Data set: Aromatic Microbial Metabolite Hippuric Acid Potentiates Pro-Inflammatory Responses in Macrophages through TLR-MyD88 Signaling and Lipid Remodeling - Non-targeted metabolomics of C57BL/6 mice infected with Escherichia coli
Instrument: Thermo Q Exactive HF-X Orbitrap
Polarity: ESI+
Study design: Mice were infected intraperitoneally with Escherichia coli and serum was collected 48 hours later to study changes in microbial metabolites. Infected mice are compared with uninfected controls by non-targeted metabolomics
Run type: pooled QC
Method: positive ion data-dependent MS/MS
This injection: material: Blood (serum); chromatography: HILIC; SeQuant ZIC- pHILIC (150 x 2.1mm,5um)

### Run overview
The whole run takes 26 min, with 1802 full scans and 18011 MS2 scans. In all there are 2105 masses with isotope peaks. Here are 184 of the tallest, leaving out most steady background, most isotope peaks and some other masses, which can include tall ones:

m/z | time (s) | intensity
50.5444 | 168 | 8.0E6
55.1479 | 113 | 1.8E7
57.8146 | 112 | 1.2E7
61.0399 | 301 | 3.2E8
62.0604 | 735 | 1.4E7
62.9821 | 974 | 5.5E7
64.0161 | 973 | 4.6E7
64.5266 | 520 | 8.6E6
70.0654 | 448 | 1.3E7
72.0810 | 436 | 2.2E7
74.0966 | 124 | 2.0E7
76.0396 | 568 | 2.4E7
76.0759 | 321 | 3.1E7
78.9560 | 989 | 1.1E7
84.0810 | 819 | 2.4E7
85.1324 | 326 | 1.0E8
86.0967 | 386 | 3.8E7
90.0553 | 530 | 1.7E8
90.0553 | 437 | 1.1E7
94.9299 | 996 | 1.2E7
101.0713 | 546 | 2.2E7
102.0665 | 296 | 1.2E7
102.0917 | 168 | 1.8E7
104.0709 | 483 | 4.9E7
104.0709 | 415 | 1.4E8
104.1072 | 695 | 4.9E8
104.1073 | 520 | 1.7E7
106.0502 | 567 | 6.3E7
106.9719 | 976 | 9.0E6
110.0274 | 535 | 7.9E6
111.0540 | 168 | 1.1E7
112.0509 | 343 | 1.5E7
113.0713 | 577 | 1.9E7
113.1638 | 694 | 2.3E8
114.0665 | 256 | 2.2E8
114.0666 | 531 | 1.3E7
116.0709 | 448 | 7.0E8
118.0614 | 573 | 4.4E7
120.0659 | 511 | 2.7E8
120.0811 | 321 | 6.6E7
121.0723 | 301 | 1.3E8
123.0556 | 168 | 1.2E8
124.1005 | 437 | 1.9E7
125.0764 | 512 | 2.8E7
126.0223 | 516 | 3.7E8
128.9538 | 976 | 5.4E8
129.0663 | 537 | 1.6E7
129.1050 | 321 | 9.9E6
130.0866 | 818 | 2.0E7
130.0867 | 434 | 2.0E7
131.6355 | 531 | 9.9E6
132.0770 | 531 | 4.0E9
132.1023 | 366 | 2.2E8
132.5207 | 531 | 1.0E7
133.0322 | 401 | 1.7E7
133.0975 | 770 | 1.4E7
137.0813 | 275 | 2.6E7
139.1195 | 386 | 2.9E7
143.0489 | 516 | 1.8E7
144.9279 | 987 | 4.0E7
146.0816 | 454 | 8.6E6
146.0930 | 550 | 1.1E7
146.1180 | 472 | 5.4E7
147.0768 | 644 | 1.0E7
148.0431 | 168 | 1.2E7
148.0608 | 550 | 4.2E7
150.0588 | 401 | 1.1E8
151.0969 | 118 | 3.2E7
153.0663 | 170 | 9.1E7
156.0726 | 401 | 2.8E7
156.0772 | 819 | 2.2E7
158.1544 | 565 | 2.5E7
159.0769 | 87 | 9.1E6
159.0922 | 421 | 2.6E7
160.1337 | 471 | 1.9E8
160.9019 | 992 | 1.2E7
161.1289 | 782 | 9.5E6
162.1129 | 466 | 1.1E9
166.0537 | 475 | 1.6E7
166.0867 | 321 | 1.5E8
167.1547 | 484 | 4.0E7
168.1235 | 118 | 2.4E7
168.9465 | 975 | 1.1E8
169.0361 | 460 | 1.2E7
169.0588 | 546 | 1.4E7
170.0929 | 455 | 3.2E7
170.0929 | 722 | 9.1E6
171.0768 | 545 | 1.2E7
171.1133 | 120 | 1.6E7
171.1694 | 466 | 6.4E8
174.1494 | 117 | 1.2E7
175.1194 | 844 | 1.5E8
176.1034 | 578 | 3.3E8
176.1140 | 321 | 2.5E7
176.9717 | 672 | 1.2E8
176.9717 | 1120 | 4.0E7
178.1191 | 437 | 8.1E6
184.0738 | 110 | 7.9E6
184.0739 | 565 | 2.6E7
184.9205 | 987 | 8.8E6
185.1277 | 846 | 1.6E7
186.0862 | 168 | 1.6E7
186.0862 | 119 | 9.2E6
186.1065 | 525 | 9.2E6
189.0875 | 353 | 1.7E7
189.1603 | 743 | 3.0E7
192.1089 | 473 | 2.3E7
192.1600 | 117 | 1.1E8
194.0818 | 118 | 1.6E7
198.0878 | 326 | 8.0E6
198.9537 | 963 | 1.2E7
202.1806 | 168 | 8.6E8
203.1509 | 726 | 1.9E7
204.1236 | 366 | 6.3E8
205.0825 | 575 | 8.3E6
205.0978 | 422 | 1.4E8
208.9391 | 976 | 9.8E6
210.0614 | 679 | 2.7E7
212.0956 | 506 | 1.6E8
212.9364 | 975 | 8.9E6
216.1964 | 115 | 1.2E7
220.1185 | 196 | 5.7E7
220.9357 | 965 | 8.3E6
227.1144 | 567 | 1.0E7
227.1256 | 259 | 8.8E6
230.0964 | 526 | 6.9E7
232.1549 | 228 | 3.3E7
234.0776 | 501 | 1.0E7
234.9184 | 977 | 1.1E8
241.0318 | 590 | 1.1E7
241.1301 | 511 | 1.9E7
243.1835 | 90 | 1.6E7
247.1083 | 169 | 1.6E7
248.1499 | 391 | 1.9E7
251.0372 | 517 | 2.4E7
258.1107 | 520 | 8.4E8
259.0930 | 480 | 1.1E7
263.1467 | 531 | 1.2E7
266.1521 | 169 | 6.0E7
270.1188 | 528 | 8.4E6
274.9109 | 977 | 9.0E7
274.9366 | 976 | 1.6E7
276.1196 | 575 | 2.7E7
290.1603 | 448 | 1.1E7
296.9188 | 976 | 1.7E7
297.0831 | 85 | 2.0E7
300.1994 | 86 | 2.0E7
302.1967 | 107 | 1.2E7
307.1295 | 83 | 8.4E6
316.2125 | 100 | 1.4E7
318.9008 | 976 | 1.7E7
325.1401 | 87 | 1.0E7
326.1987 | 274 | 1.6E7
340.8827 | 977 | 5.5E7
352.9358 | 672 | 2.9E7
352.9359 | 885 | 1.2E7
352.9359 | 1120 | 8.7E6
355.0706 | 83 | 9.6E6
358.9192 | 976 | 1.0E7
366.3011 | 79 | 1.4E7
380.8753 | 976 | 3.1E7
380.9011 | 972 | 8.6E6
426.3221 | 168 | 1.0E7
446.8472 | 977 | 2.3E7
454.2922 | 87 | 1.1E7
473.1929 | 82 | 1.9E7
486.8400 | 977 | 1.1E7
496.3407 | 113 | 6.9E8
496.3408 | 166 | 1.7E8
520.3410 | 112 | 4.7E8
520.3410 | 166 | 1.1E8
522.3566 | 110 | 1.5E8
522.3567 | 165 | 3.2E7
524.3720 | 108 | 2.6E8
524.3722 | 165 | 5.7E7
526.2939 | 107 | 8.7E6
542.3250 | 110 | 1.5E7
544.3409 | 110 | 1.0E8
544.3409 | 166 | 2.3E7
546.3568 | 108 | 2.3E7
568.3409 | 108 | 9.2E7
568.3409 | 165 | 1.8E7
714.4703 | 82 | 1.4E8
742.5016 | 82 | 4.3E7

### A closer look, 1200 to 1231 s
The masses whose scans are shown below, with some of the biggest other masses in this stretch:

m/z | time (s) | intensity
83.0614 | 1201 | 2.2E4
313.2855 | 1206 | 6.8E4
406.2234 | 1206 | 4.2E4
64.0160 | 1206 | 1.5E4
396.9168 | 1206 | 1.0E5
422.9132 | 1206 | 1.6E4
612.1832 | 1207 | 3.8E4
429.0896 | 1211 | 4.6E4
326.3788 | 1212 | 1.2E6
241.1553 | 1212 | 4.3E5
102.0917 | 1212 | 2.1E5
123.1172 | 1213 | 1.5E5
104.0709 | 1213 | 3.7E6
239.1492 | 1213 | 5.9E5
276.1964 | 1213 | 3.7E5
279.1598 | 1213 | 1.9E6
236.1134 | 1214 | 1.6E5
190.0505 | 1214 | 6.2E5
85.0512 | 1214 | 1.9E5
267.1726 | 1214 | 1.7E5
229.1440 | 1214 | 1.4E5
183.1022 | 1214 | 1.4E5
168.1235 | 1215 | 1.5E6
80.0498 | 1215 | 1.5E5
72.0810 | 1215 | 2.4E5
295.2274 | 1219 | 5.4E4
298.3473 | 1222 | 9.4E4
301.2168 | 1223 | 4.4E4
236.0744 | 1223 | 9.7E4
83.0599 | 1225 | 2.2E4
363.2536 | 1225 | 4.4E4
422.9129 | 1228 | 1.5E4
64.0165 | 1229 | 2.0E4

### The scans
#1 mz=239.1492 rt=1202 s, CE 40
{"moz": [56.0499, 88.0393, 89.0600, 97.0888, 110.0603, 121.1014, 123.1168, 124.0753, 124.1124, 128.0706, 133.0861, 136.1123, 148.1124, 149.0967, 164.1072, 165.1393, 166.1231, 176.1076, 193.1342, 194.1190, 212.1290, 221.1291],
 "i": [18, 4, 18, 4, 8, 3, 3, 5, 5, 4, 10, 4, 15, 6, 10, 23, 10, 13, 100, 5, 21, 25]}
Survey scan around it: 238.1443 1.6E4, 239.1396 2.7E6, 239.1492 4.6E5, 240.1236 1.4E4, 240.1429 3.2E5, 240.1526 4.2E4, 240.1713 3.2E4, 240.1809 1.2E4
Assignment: Low-mass fragments fit 166.1231 C10H16NO+, 165.1393 C10H17N2+, 164.1072 C10H14NO+, 133.0861 C6H13O3+, 110.0603 C6H8NO+, 89.0600 C4H9O2+, 56.0499 C3H6N+. Often a marker: 89.0600 (polyethylene glycol unit); isomers are possible. The spectrum may be mixed.

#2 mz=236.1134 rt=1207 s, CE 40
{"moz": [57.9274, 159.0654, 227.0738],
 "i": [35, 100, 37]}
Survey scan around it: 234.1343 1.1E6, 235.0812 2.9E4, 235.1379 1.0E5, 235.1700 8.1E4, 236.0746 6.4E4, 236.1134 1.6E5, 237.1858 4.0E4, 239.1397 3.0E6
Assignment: Tentatively triacetin, CC(=O)OCC(COC(C)=O)OC(C)=O or a related isomer (C9H14O6, [M+NH4]+).
Fragment ions:
  159.0654 = C7H11O4+ (C2H7NO2 lost)
Ranked candidates for C9H14O6 [M+NH4]+:
  triacetin, CC(=O)OCC(COC(C)=O)OC(C)=O, p=48%
  not listed, p=52%

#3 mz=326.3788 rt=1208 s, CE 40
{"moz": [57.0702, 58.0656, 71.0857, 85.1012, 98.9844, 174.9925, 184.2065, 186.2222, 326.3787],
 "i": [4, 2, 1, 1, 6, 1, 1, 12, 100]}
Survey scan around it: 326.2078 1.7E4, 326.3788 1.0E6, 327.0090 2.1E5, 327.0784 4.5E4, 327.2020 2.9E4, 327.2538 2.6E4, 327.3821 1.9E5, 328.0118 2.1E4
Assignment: Didecyl-dimethylammonium, CCCCCCCCCC[N+](C)(C)CCCCCCCCCC or a close isomer (C22H48N, [M]+).
Fragment ions:
  57.0702 = C4H9+
  58.0656 = C3H8N+
  71.0857 = C5H11+
  85.1012 = C6H13+
  184.2065 = C12H26N+ (C10H22 lost)
  186.2222 = C12H28N+ (C10H20 lost)
  326.3787 = C22H48N+ (precursor)

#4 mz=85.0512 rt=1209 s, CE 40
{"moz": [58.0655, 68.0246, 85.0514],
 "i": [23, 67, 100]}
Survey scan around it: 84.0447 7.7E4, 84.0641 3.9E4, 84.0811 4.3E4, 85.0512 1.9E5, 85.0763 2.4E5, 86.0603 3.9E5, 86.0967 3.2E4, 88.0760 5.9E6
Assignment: Likely formula C2H4N4 ([M+H]+, ion C2H5N4+).
Ranked candidates for C2H4N4 [M+H]+:
  Cyanoguanidine, N#CNC(=N)N, p=16%
  Amitrole, Nc1ncn[nH]1, p=4%
  not listed, p=80%

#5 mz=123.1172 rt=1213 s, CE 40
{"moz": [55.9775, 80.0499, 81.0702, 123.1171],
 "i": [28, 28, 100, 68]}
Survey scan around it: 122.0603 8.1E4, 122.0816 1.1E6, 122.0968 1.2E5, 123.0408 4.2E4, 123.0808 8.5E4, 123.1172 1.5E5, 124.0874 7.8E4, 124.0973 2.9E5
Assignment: The ion is C9H15+.
Fragment ions:
  81.0702 = C6H9+ (C3H6 lost)
  123.1171 = C9H15+ (precursor)

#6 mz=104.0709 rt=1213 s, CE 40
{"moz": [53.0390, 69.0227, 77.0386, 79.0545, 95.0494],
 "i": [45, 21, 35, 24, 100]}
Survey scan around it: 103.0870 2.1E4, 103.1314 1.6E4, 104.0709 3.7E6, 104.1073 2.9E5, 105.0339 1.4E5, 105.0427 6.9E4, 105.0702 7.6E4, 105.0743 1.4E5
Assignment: Ion formula probably C4H10NO2+. Much of the strong signal is not assigned to this ion.

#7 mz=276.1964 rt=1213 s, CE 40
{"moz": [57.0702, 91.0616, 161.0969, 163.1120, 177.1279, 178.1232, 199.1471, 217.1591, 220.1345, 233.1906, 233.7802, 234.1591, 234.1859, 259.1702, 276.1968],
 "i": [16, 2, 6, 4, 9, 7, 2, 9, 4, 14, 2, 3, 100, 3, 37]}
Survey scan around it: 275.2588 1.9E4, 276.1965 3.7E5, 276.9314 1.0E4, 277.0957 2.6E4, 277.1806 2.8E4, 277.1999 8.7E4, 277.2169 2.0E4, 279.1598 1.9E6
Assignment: The ion is C17H26NO2+.
Fragment ions:
  57.0702 = C4H9+
  161.0969 = C11H13O+ (C6H13NO lost)
  163.1120 = C11H15O+ (C6H11NO lost)
  177.1279 = C12H17O+ (C5H9NO lost)
  178.1232 = C11H16NO+ (C6H10O lost)
  217.1591 = C15H21O+ (C2H5NO lost)
  220.1345 = C13H18NO2+ (C4H8 lost)
  233.1906 = C16H25O+ (HNCO lost)
  234.1859 = C15H24NO+ (C2H2O lost)
  276.1968 = C17H26NO2+ (precursor)
Ranked candidates for C17H25NO2 [M+H]+:
  CC(C)(C)c1cc(C2CC(=O)N2)cc(C(C)(C)C)c1O (in silico), p=10%
  3-(3,5-ditert-butyl-2-hydroxyphenyl)prop-2-enamide, CC(C)(C)c1cc(C=CC(N)=O)c(O)c(C(C)(C)C)c1, p=3%
  not listed, p=87%

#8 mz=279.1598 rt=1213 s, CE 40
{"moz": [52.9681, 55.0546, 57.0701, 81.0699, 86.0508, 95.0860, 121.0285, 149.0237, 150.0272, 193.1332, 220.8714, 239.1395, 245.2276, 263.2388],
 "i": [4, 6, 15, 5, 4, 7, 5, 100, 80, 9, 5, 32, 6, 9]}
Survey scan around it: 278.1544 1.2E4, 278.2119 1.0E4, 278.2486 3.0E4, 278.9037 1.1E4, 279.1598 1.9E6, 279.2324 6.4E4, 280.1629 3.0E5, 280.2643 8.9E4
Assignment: Likely formula C16H22O4 ([M+H]+, ion C16H23O4+). Class: Benzene and substituted derivatives.
Fragment ions:
  55.0546 = C4H7+
  57.0701 = C4H9+
  81.0699 = C6H9+ (C10H14O4 lost)
  95.0860 = C7H11+ (C9H12O4 lost)
  121.0285 = C7H5O2+ (C9H18O2 lost)
  149.0237 = C8H5O3+ (C8H18O lost)

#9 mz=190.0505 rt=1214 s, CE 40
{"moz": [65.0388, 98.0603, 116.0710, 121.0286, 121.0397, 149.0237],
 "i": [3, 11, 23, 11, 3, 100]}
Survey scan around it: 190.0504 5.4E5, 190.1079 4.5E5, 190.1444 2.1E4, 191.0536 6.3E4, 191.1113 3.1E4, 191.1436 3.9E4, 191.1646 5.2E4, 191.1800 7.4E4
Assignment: Ion formula probably C10H8NO3+.
Fragment ions:
  121.0286 = C7H5O2+ (C3H3NO lost)
  149.0237 = C8H5O3+ (C2H3N lost)

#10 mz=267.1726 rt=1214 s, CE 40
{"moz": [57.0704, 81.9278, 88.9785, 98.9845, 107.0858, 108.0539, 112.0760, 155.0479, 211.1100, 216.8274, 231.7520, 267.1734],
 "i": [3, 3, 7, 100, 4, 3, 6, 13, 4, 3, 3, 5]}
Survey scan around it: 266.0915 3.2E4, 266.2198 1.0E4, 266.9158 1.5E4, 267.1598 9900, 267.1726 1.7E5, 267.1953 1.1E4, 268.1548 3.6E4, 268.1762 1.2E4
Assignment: [M+H]+ of C12H27O4P, probably Tributyl phosphate, CCCCOP(=O)(OCCCC)OCCCC.
Fragment ions:
  98.9845 = H4O4P+ (C12H24 lost)
  155.0479 = C4H12O4P+ (C8H16 lost)
  211.1100 = C8H20O4P+ (C4H8 lost)
  267.1734 = C12H28O4P+ (precursor)
Ranked candidates for C12H27O4P [M+H]+:
  Tributyl phosphate, CCCCOP(=O)(OCCCC)OCCCC, p=89%
  not listed, p=11%

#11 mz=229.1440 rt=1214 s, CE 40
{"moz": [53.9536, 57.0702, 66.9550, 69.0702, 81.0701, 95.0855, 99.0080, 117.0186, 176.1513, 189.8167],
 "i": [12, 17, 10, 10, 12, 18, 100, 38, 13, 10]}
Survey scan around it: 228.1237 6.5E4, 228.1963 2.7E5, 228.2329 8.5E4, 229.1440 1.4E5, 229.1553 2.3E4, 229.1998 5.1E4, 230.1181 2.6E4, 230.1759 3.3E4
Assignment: Likely formula C12H20O4 ([M+H]+, ion C12H21O4+).
Fragment ions:
  57.0702 = C4H9+ (C8H12O4 lost)
  69.0702 = C5H9+ (C7H12O4 lost)
  81.0701 = C6H9+ (C6H12O4 lost)
  95.0855 = C7H11+ (C5H10O4 lost)
  99.0080 = C4H3O3+ (C8H18O lost)
  117.0186 = C4H5O4+ (C8H16 lost)
Ranked candidates for C12H20O4 [M+H]+:
  bis(2-methylpropyl) (E)-but-2-enedioate, CC(C)COC(=O)C=CC(=O)OCC(C)C, p=19%
  Dibutyl maleate, CCCCOC(=O)C=CC(=O)OCCCC, p=10%
  bis(2-methylpropyl) 2-methylidenepropanedioate, C=C(C(=O)OCC(C)C)C(=O)OCC(C)C, p=4%
  not listed, p=67%

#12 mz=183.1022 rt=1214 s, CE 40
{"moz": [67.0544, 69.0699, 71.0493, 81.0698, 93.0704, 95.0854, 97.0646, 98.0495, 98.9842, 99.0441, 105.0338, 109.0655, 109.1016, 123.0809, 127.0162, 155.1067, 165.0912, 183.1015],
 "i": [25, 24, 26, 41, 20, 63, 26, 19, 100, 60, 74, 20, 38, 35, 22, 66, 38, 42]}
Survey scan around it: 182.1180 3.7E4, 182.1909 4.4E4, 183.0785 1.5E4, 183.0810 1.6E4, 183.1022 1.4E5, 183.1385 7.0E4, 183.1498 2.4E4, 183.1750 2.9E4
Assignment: The ion is C10H15O3+. The spectrum may be mixed.
Fragment ions:
  67.0544 = C5H7+ (C5H8O3 lost)
  69.0699 = C5H9+ (C5H6O3 lost)
  71.0493 = C4H7O+ (C6H8O2 lost)
  81.0698 = C6H9+ (C4H6O3 lost)
  93.0704 = C7H9+ (C3H6O3 lost)
  95.0854 = C7H11+ (C3H4O3 lost)
  97.0646 = C6H9O+ (C4H6O2 lost)
  99.0441 = C5H7O2+ (C5H8O lost)
  105.0338 = C7H5O+
  109.0655 = C7H9O+ (C3H6O2 lost)
  109.1016 = C8H13+ (C2H2O3 lost)
  123.0809 = C8H11O+ (C2H4O2 lost)
  155.1067 = C9H15O2+ (CO lost)
  165.0912 = C10H13O2+ (H2O lost)
  183.1015 = C10H15O3+ (precursor)

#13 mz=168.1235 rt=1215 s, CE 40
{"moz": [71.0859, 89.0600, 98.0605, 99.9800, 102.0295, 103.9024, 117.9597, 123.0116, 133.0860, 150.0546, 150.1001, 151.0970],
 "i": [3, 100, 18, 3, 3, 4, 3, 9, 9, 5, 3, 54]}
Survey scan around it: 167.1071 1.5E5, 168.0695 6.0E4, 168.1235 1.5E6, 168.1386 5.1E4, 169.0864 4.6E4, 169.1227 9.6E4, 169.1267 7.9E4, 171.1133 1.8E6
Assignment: Tentatively Triethylene glycol, OCCOCCOCCO or a related isomer (C6H14O4, [M+NH4]+).
Fragment ions:
  89.0600 = C4H9O2+
  133.0860 = C6H13O3+ (H2O + NH3 lost)
  151.0970 = C6H15O4+ (NH3 lost)
Ranked candidates for C6H14O4 [M+NH4]+:
  Triethylene glycol, OCCOCCOCCO, p=49%
  not listed, p=51%

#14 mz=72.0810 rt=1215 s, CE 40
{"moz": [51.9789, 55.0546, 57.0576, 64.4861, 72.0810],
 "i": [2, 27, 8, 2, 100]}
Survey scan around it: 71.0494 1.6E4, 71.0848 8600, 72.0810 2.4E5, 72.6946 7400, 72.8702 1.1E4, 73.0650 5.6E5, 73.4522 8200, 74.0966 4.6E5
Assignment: The ion is C4H10N+.
Fragment ions:
  55.0546 = C4H7+ (NH3 lost)
  72.0810 = C4H10N+ (precursor)

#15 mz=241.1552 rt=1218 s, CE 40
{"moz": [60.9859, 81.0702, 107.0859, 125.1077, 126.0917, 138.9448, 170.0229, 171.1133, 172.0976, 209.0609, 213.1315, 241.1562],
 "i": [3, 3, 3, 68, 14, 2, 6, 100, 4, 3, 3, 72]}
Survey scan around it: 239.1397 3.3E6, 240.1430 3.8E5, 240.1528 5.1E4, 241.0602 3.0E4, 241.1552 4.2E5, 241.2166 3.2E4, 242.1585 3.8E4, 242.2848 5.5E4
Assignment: The ion is C12H21N2O3+.
Fragment ions:
  125.1077 = C7H13N2+ (C5H8O3 lost)
  126.0917 = C7H12NO+ (C5H9NO2 lost)
  171.1133 = C8H15N2O2+ (C4H6O lost)
  241.1562 = C12H21N2O3+ (precursor)

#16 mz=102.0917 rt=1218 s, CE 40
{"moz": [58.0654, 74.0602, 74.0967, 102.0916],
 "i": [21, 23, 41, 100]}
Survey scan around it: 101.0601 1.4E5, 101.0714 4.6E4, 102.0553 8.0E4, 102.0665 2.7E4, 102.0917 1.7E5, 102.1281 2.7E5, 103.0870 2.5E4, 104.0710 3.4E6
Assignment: The ion is C5H12NO+. Possibly formed in the source.
Fragment ions:
  58.0654 = C3H8N+ (C2H4O lost)
  74.0602 = C3H8NO+ (C2H4 lost)
  74.0967 = C4H12N+ (CO lost)
  102.0916 = C5H12NO+ (precursor)

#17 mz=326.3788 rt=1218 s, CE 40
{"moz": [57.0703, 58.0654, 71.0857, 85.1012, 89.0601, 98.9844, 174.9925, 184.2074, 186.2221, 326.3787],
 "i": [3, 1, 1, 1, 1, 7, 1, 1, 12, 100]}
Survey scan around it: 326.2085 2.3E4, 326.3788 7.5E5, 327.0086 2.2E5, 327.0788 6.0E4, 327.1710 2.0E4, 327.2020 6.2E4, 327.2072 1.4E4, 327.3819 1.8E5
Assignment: Didecyl-dimethylammonium, CCCCCCCCCC[N+](C)(C)CCCCCCCCCC or a close isomer (C22H48N, [M]+).
Fragment ions:
  57.0703 = C4H9+
  58.0654 = C3H8N+
  71.0857 = C5H11+
  85.1012 = C6H13+
  184.2074 = C12H26N+ (C10H22 lost)
  186.2221 = C12H28N+ (C10H20 lost)
  326.3787 = C22H48N+ (precursor)

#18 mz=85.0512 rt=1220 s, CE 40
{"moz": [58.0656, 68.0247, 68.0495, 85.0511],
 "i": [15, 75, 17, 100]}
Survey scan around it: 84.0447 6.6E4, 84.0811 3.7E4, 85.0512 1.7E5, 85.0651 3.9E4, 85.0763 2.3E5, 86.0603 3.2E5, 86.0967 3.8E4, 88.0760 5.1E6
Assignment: Likely formula C2H4N4 ([M+H]+, ion C2H5N4+).
Ranked candidates for C2H4N4 [M+H]+:
  Cyanoguanidine, N#CNC(=N)N, p=16%
  Amitrole, Nc1ncn[nH]1, p=4%
  not listed, p=80%

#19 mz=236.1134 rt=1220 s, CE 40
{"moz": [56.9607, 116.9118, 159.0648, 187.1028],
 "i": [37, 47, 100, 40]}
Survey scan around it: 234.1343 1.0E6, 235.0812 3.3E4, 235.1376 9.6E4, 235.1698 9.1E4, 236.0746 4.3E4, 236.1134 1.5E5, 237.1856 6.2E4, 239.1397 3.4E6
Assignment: The ion is C9H18NO6+. This scan alone may not settle the call.

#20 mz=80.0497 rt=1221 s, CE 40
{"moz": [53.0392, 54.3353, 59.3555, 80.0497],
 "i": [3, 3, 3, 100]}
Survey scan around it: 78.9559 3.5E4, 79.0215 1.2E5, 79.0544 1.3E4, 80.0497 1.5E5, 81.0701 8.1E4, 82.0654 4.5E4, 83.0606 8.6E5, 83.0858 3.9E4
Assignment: The ion is C5H6N+. Possibly formed in the source.

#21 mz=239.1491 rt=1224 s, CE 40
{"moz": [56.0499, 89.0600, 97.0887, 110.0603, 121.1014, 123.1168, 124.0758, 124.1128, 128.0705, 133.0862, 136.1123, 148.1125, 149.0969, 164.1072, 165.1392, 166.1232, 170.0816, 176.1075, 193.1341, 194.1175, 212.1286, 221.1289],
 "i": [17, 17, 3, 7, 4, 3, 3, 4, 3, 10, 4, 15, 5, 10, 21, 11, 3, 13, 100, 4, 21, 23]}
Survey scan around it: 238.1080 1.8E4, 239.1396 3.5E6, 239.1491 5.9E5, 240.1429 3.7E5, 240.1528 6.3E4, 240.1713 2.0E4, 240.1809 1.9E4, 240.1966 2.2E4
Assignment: Low-mass fragments fit 166.1232 C10H16NO+, 165.1392 C10H17N2+, 164.1072 C10H14NO+, 133.0862 C6H13O3+, 110.0603 C6H8NO+, 89.0600 C4H9O2+, 56.0499 C3H6N+. Often a marker: 89.0600 (polyethylene glycol unit); isomers are possible. The spectrum may be mixed.

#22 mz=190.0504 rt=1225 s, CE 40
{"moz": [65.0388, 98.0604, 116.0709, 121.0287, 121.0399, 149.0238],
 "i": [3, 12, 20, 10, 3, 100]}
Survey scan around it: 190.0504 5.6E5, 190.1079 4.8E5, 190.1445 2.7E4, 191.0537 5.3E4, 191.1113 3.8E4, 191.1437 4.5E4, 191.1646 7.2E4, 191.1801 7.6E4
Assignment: Ion formula probably C10H8NO3+.
Fragment ions:
  121.0287 = C7H5O2+ (C3H3NO lost)
  149.0238 = C8H5O3+ (C2H3N lost)

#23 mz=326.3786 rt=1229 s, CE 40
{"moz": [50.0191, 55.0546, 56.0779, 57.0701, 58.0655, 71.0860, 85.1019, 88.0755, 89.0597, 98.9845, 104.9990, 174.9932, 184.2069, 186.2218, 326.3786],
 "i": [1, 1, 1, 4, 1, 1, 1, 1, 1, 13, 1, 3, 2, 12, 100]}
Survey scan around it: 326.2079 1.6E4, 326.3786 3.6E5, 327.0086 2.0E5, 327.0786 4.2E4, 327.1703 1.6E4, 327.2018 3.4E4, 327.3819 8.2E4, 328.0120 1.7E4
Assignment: The ion is C22H48N+.
Fragment ions:
  55.0546 = C4H7+
  57.0701 = C4H9+
  58.0655 = C3H8N+
  71.0860 = C5H11+
  85.1019 = C6H13+
  184.2069 = C12H26N+ (C10H22 lost)
  186.2218 = C12H28N+ (C10H20 lost)
  326.3786 = C22H48N+ (precursor)

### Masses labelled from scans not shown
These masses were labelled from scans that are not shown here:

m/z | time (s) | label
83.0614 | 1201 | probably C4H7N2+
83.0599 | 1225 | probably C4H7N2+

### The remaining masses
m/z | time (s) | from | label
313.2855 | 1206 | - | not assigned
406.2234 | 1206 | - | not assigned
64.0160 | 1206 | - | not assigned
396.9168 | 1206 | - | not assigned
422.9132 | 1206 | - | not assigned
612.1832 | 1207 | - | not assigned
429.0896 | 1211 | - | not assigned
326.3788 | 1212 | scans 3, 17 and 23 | Didecyl-dimethylammonium or an isomer, C22H48N [M]+, usually a lab contaminant
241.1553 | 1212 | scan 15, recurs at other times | C12H21N2O3+ (perhaps background, or a peak's tail)
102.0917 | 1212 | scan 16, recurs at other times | C5H12NO+ (perhaps background, or a peak's tail)
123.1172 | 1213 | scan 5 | C9H15+
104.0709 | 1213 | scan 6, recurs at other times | tentatively C4H10NO2+ (the spectrum may be mixed) (perhaps background, or a peak's tail)
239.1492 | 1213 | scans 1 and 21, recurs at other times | not assigned (perhaps background, or a peak's tail)
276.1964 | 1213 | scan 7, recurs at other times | C17H26NO2+ (perhaps background, or a peak's tail)
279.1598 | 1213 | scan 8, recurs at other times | probably C16H22O4 [M+H]+ (perhaps background, or a peak's tail)
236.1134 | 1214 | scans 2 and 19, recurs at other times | tentatively triacetin or an isomer, C9H14O6 [M+NH4]+ (perhaps background, or a peak's tail)
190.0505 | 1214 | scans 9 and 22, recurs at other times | tentatively C10H8NO3+ (perhaps background, or a peak's tail)
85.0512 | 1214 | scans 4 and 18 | probably C2H4N4 [M+H]+
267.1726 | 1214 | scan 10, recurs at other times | likely Tributyl phosphate, C12H27O4P [M+H]+, usually a lab contaminant (perhaps background, or a peak's tail)
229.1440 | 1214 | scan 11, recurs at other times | probably C12H20O4 [M+H]+ (perhaps background, or a peak's tail)
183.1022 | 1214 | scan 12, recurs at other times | C10H15O3+ (the spectrum may be mixed) (perhaps background, or a peak's tail)
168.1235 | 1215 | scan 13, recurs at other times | tentatively Triethylene glycol or an isomer, C6H14O4 [M+NH4]+, usually a lab contaminant (perhaps background, or a peak's tail)
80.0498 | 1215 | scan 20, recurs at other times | probably C5H6N+ (perhaps background, or a peak's tail)
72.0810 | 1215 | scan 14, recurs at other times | C4H10N+ (perhaps background, or a peak's tail)
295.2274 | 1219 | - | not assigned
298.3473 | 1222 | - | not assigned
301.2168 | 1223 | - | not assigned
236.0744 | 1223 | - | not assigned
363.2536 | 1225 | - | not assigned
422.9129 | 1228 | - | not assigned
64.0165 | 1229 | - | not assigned